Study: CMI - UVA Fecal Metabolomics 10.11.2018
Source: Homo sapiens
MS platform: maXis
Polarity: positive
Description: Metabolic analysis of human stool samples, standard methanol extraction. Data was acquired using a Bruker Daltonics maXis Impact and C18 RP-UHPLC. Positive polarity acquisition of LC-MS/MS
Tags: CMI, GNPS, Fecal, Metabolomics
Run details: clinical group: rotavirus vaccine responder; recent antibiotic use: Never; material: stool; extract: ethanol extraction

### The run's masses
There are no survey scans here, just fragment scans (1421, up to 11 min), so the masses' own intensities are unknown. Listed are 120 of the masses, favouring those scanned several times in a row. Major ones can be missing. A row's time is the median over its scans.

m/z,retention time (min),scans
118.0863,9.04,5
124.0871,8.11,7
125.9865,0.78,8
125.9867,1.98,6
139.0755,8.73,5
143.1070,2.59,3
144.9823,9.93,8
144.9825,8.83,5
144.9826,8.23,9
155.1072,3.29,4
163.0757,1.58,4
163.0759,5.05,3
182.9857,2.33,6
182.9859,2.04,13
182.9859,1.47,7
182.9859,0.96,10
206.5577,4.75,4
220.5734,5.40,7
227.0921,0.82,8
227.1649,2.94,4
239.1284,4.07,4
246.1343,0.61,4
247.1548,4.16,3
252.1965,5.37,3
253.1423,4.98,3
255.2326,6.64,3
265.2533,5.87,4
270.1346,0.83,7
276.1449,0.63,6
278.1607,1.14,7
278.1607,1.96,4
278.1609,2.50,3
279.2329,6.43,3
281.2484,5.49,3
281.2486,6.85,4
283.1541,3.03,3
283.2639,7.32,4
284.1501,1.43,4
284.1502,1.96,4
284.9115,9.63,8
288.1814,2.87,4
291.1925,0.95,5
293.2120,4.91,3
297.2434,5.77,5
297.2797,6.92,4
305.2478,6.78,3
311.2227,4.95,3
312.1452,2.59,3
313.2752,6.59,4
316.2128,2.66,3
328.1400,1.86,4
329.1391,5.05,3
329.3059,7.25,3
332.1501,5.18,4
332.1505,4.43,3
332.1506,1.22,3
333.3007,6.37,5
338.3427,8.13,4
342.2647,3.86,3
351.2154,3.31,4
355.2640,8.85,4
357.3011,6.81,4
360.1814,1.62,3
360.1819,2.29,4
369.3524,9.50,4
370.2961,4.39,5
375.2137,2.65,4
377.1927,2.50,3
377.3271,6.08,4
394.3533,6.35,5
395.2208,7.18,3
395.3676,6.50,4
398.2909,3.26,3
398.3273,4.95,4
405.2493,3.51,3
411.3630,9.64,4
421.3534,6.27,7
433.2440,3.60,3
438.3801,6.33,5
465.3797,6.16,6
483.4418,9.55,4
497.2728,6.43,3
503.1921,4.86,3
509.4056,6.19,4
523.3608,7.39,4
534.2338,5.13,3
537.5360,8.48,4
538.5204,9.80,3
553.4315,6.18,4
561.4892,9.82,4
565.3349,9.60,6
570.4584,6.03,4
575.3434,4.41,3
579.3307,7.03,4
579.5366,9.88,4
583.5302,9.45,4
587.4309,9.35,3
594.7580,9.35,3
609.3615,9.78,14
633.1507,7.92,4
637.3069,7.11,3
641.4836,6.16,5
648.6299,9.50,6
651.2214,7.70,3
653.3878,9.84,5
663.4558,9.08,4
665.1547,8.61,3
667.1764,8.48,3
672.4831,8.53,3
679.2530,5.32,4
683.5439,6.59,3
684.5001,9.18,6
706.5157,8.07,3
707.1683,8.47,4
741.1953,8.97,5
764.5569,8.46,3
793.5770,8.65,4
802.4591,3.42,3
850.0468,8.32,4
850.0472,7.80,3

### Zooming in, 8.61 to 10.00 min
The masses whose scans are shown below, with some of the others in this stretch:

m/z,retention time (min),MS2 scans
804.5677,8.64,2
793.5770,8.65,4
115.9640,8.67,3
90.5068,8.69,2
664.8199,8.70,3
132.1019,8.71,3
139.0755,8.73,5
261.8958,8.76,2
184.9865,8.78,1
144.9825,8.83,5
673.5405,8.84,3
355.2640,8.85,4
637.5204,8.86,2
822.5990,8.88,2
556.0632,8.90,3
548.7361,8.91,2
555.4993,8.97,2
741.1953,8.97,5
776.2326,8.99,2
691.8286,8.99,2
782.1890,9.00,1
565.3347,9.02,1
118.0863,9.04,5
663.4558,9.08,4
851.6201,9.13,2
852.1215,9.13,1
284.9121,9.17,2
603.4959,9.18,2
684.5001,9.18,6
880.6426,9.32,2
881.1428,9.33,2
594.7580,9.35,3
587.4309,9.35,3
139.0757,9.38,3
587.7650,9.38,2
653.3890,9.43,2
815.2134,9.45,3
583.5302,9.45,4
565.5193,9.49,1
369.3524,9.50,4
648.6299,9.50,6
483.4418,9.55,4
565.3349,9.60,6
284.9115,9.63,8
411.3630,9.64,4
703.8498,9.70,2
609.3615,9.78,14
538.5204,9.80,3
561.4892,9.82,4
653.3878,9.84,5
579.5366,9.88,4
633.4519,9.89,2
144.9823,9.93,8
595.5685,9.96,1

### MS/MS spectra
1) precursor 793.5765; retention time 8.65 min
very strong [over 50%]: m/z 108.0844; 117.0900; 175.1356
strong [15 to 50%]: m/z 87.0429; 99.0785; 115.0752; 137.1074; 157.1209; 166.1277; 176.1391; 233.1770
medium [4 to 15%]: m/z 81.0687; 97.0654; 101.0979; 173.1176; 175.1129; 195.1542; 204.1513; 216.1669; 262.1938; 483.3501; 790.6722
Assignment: By mass alone: 173.1176 C9H17O3+, 137.1074 C8H13N2+, 97.0654 C6H9O+. No confident formula. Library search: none.

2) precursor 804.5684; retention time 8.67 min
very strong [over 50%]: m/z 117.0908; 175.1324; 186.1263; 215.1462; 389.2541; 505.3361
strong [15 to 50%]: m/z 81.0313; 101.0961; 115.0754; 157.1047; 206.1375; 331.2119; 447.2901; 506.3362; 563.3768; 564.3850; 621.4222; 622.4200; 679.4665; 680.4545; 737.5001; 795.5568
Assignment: By mass alone: 115.0754 C6H11O2+, 101.0961 C6H13O+. No confident formula. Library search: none.

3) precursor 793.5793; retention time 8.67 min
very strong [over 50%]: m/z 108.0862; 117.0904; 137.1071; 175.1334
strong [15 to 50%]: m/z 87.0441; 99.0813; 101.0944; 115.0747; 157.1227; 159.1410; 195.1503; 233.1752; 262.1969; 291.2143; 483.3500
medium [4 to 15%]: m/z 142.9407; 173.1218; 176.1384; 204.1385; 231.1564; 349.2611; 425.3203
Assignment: By mass alone: 157.1227 C9H17O2+, 137.1071 C8H13N2+, 99.0813 C6H11O+, 87.0441 C4H7O2+. No confident formula. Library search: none.

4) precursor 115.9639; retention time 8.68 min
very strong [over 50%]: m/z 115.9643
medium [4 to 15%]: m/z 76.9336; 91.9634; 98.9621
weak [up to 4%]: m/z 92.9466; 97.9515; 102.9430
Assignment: Reads as inorganic or metal-containing ion. Estimated probability 0.80.

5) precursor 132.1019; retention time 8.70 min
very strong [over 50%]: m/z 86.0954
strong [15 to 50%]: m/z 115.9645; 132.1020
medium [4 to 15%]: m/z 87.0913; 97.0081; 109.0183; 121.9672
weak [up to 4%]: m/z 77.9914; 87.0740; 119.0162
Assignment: Composition C6H14NO2+; not identified further. This scan alone may not settle the call.

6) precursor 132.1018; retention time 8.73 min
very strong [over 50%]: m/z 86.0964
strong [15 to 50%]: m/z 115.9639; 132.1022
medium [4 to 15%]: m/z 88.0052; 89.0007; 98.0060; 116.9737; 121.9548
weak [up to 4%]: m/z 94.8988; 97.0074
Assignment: [M+H]+ of C6H13NO2; a weak lead is Leucine, CC(C)CC(N)C(=O)O or something close to it. Estimated probability 0.52. Likely class: Carboxylic acids and derivatives.
Fragment ions:
- 132.1022 C6H14NO2+ (precursor)
- 86.0964 C5H12N+

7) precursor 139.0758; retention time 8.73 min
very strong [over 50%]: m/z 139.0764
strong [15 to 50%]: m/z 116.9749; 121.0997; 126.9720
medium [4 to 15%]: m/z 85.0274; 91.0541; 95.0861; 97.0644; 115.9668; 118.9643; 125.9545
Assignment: Likely formula C8H10O2 ([M+H]+, ion C8H11O2+).

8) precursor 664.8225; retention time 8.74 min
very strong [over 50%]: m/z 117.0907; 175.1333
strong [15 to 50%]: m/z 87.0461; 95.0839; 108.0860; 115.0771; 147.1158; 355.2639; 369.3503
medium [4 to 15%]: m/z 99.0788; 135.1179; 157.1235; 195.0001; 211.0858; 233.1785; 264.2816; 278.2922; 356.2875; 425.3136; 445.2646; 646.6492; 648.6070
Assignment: No confident formula. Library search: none.

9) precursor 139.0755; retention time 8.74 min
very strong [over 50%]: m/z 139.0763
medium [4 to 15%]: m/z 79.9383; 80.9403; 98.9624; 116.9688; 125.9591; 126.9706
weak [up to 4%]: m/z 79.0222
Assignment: Likely formula C8H10O2 ([M+H]+, ion C8H11O2+).

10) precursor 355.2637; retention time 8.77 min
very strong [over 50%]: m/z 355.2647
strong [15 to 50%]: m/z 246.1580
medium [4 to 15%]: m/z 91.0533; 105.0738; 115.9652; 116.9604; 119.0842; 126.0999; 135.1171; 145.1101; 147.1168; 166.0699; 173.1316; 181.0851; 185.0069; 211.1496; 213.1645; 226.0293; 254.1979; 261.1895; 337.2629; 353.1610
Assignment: Ion formula probably C24H35O2+. May be an in-source fragment.

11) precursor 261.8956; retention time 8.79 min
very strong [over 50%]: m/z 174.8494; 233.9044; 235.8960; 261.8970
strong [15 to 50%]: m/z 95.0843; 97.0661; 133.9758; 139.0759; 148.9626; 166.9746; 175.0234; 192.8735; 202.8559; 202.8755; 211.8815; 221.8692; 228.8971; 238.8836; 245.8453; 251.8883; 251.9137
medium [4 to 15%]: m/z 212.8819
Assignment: Reads as inorganic or metal-containing ion. Estimated probability 0.65.

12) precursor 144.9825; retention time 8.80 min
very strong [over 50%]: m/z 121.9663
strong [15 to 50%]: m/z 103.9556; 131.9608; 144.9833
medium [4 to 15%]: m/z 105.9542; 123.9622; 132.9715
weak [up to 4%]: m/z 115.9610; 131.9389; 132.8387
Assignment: Reads as inorganic or metal-containing ion. Estimated probability 0.80.

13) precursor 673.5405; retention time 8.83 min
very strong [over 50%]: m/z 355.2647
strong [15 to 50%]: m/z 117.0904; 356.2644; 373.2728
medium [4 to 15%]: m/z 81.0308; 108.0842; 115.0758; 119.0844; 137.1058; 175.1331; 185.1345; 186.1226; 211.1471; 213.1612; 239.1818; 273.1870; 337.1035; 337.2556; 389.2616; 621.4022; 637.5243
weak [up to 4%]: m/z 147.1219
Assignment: [M+H]+ of C42H72O6; probably CCCCCCCCC=CCCCCCCCC(=O)OC1CCC2(C)C(C1)CC(O)C1C2CC(O)C2(C)C(C(C)CCC(=O)O)CCC12 or a near isomer. Estimated probability 0.74. Likely class: Steroids and steroid derivatives.
Fragment ions:
- 373.2728 C24H37O3+
- 355.2647 C24H35O2+
- 175.1331 C9H19O3+
- 117.0904 C6H13O2+
- 115.0758 C6H11O2+
Chance of each structure for C42H72O6 [M+H]+:
- CCCCCCCCC=CCCCCCCCC(=O)OC1CCC2(C)C(C1)CC(O)C1C2CC(O)C2(C)C(C(C)CCC(=O)O)CCC12: 21%
- not listed: 79%

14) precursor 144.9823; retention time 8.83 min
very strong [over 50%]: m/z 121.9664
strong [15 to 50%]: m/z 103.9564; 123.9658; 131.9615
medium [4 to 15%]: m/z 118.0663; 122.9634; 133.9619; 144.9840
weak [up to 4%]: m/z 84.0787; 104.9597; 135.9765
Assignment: Reads as inorganic or metal-containing ion. Estimated probability 0.80.

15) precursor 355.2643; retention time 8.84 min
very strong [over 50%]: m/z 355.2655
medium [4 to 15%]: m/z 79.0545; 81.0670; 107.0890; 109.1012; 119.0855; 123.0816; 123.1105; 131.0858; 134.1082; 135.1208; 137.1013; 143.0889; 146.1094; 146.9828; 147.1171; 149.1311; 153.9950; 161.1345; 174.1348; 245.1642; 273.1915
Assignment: Ion formula probably C24H35O2+. May be an in-source fragment.

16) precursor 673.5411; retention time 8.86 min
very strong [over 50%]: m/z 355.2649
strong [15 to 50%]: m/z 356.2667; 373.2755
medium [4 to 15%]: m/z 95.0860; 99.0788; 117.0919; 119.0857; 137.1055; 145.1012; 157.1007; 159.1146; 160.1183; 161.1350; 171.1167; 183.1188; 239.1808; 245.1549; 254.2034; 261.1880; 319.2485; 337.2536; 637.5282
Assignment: [M+H]+ of C42H72O6; probably CCCCCCCCC=CCCCCCCCC(=O)OC1CCC2(C)C(C1)CC(O)C1C2CC(O)C2(C)C(C(C)CCC(=O)O)CCC12 or a near isomer. Estimated probability 0.86. Likely class: Steroids and steroid derivatives.
Fragment ions:
- 373.2755 C24H37O3+
- 355.2649 C24H35O2+
- 337.2536 C24H33O+
- 319.2485 C17H35O5+
- 245.1549 C16H21O2+
- 239.1808 C18H23+
- 171.1167 C13H15+
- 157.1007 C12H13+
- 145.1012 C11H13+
- 119.0857 C9H11+
- 117.0919 C6H13O2+
- 95.0860 C7H11+
Chance of each structure for C42H72O6 [M+H]+:
- CCCCCCCCC=CCCCCCCCC(=O)OC1CCC2(C)C(C1)CC(O)C1C2CC(O)C2(C)C(C(C)CCC(=O)O)CCC12: 10%
- not listed: 90%

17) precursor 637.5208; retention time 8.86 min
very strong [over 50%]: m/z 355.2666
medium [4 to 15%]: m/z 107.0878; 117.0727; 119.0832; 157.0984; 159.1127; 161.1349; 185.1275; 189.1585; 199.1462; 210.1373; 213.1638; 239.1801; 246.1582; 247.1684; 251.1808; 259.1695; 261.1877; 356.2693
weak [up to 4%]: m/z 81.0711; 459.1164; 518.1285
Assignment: Elutes with scan 13, and together they fit one molecule, C42H72O6, as [M+H]+ there and [M+H-2H2O]+ here. That would make the ion C42H69O4+.

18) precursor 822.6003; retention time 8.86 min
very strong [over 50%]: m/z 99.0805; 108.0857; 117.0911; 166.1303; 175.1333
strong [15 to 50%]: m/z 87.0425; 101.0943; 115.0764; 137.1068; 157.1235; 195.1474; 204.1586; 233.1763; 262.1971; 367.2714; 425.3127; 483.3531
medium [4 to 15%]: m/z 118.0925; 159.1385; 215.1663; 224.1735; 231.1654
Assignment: By mass alone: 159.1385 C9H19O2+, 137.1068 C8H13N2+, 117.0911 C6H13O2+, 99.0805 C6H11O+. No confident formula. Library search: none.

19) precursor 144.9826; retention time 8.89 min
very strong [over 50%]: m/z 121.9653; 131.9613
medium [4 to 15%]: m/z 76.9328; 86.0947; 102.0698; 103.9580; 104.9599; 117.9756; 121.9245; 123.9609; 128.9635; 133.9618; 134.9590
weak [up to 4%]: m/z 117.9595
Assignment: Reads as inorganic or metal-containing ion. Estimated probability 0.80.

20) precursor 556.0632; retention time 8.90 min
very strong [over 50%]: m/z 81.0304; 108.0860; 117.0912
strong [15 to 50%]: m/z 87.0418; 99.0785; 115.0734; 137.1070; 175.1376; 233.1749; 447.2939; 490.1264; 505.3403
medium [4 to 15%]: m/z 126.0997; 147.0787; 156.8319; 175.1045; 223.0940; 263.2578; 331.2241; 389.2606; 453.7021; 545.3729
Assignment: Ion formula probably C22H18Cl2F6N3O3+. This scan alone may not settle the call.

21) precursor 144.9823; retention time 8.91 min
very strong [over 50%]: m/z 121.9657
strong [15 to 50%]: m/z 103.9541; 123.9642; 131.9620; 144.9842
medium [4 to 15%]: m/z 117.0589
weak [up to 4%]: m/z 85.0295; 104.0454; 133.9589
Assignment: Reads as inorganic or metal-containing ion. Estimated probability 0.80.

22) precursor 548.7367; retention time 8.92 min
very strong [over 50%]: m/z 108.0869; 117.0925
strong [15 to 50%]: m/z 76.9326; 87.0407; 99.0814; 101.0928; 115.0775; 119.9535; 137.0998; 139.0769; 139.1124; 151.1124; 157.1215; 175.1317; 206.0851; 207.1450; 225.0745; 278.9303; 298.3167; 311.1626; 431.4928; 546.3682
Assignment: By mass alone: 151.1124 C10H15O+, 139.1124 C9H15O+. No confident formula. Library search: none.

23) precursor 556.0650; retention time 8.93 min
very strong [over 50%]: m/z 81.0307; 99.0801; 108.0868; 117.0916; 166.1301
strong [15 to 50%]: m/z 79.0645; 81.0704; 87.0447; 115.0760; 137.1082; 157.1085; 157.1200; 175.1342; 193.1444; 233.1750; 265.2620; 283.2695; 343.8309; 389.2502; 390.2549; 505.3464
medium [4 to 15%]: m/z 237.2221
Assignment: Ion formula probably C22H18Cl2F6N3O3+. This scan alone may not settle the call. Much of the strong signal is not assigned to this ion.

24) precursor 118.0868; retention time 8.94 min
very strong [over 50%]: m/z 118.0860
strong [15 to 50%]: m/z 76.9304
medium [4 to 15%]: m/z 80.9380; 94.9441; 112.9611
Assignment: Ion formula probably C5H12NO2+.

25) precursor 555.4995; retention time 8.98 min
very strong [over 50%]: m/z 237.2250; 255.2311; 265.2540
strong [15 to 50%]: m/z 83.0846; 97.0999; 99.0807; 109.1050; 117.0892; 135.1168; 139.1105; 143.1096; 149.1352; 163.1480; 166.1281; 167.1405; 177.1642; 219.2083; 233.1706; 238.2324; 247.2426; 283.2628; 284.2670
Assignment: Ion formula probably C34H67O5+. Much of the strong signal is not assigned to this ion.

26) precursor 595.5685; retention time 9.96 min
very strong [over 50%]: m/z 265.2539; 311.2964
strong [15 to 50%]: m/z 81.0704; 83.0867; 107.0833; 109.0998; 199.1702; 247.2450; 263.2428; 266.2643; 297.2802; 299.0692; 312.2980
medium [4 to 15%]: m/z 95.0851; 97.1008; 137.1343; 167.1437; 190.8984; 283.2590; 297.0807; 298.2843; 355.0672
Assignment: Ion formula probably C38H75O4+.

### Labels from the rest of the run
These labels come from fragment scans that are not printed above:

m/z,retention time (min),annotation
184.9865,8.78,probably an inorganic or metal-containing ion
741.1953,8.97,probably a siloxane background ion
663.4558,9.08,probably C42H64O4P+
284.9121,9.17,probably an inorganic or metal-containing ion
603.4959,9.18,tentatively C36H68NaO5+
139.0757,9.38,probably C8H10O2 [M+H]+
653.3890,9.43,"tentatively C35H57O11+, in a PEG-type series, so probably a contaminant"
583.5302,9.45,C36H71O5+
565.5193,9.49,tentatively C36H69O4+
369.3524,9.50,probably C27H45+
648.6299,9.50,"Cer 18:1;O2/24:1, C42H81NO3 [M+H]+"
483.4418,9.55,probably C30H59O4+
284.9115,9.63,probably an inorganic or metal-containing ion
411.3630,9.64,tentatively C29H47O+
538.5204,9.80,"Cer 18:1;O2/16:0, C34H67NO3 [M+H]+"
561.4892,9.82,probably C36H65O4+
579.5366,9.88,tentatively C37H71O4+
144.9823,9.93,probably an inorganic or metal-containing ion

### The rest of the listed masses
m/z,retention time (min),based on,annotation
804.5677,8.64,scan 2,unknown
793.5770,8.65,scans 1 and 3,unknown
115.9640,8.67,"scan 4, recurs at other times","probably an inorganic or metal-containing ion (perhaps background, or a peak's tail)"
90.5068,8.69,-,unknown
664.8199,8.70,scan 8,unknown
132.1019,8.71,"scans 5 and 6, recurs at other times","tentatively Leucine or an isomer, C6H13NO2 [M+H]+ (perhaps background, or a peak's tail)"
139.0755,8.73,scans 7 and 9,probably C8H10O2 [M+H]+
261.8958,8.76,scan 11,probably an inorganic or metal-containing ion
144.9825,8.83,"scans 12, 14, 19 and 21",probably an inorganic or metal-containing ion
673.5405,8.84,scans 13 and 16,"likely CCCCCCCCC=CCCCCCCCC(=O)OC1CCC2(C)C(C1)CC(O)C1C2CC(O)C2(C)C(C(C)CCC(=O)O)CCC12 or an isomer, C42H72O6 [M+H]+"
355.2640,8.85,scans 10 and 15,tentatively C24H35O2+
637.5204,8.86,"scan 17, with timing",probably [M+H-2H2O]+ of the molecule that gives 673.5405 (C42H72O6)
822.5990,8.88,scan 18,unknown
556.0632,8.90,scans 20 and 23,tentatively C22H18Cl2F6N3O3+
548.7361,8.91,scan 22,unknown
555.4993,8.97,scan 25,tentatively C34H67O5+ (the spectrum may be mixed)
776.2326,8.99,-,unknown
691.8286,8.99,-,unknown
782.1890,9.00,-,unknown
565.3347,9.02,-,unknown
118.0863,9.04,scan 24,tentatively C5H12NO2+
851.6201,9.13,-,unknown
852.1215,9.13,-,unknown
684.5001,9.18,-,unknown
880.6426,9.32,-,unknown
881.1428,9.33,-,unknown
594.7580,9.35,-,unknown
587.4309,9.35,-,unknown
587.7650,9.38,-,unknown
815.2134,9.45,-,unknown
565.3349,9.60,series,"likely an ethoxylated polymer, one of a series with steps of C2H4O"
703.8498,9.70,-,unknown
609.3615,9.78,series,"likely an ethoxylated polymer, one of a series with steps of C2H4O"
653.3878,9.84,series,"likely an ethoxylated polymer, one of a series with steps of C2H4O"
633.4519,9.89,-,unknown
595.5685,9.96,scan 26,tentatively C38H75O4+

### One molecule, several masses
- At 8.84 min, 2 masses probably come from one molecule, likely CCCCCCCCC=CCCCCCCCC(=O)OC1CCC2(C)C(C1)CC(O)C1C2CC(O)C2(C)C(C(C)CCC(=O)O)CCC12 or an isomer (C42H72O6): 673.5405 [M+H]+ and 637.5204 [M+H-2H2O]+.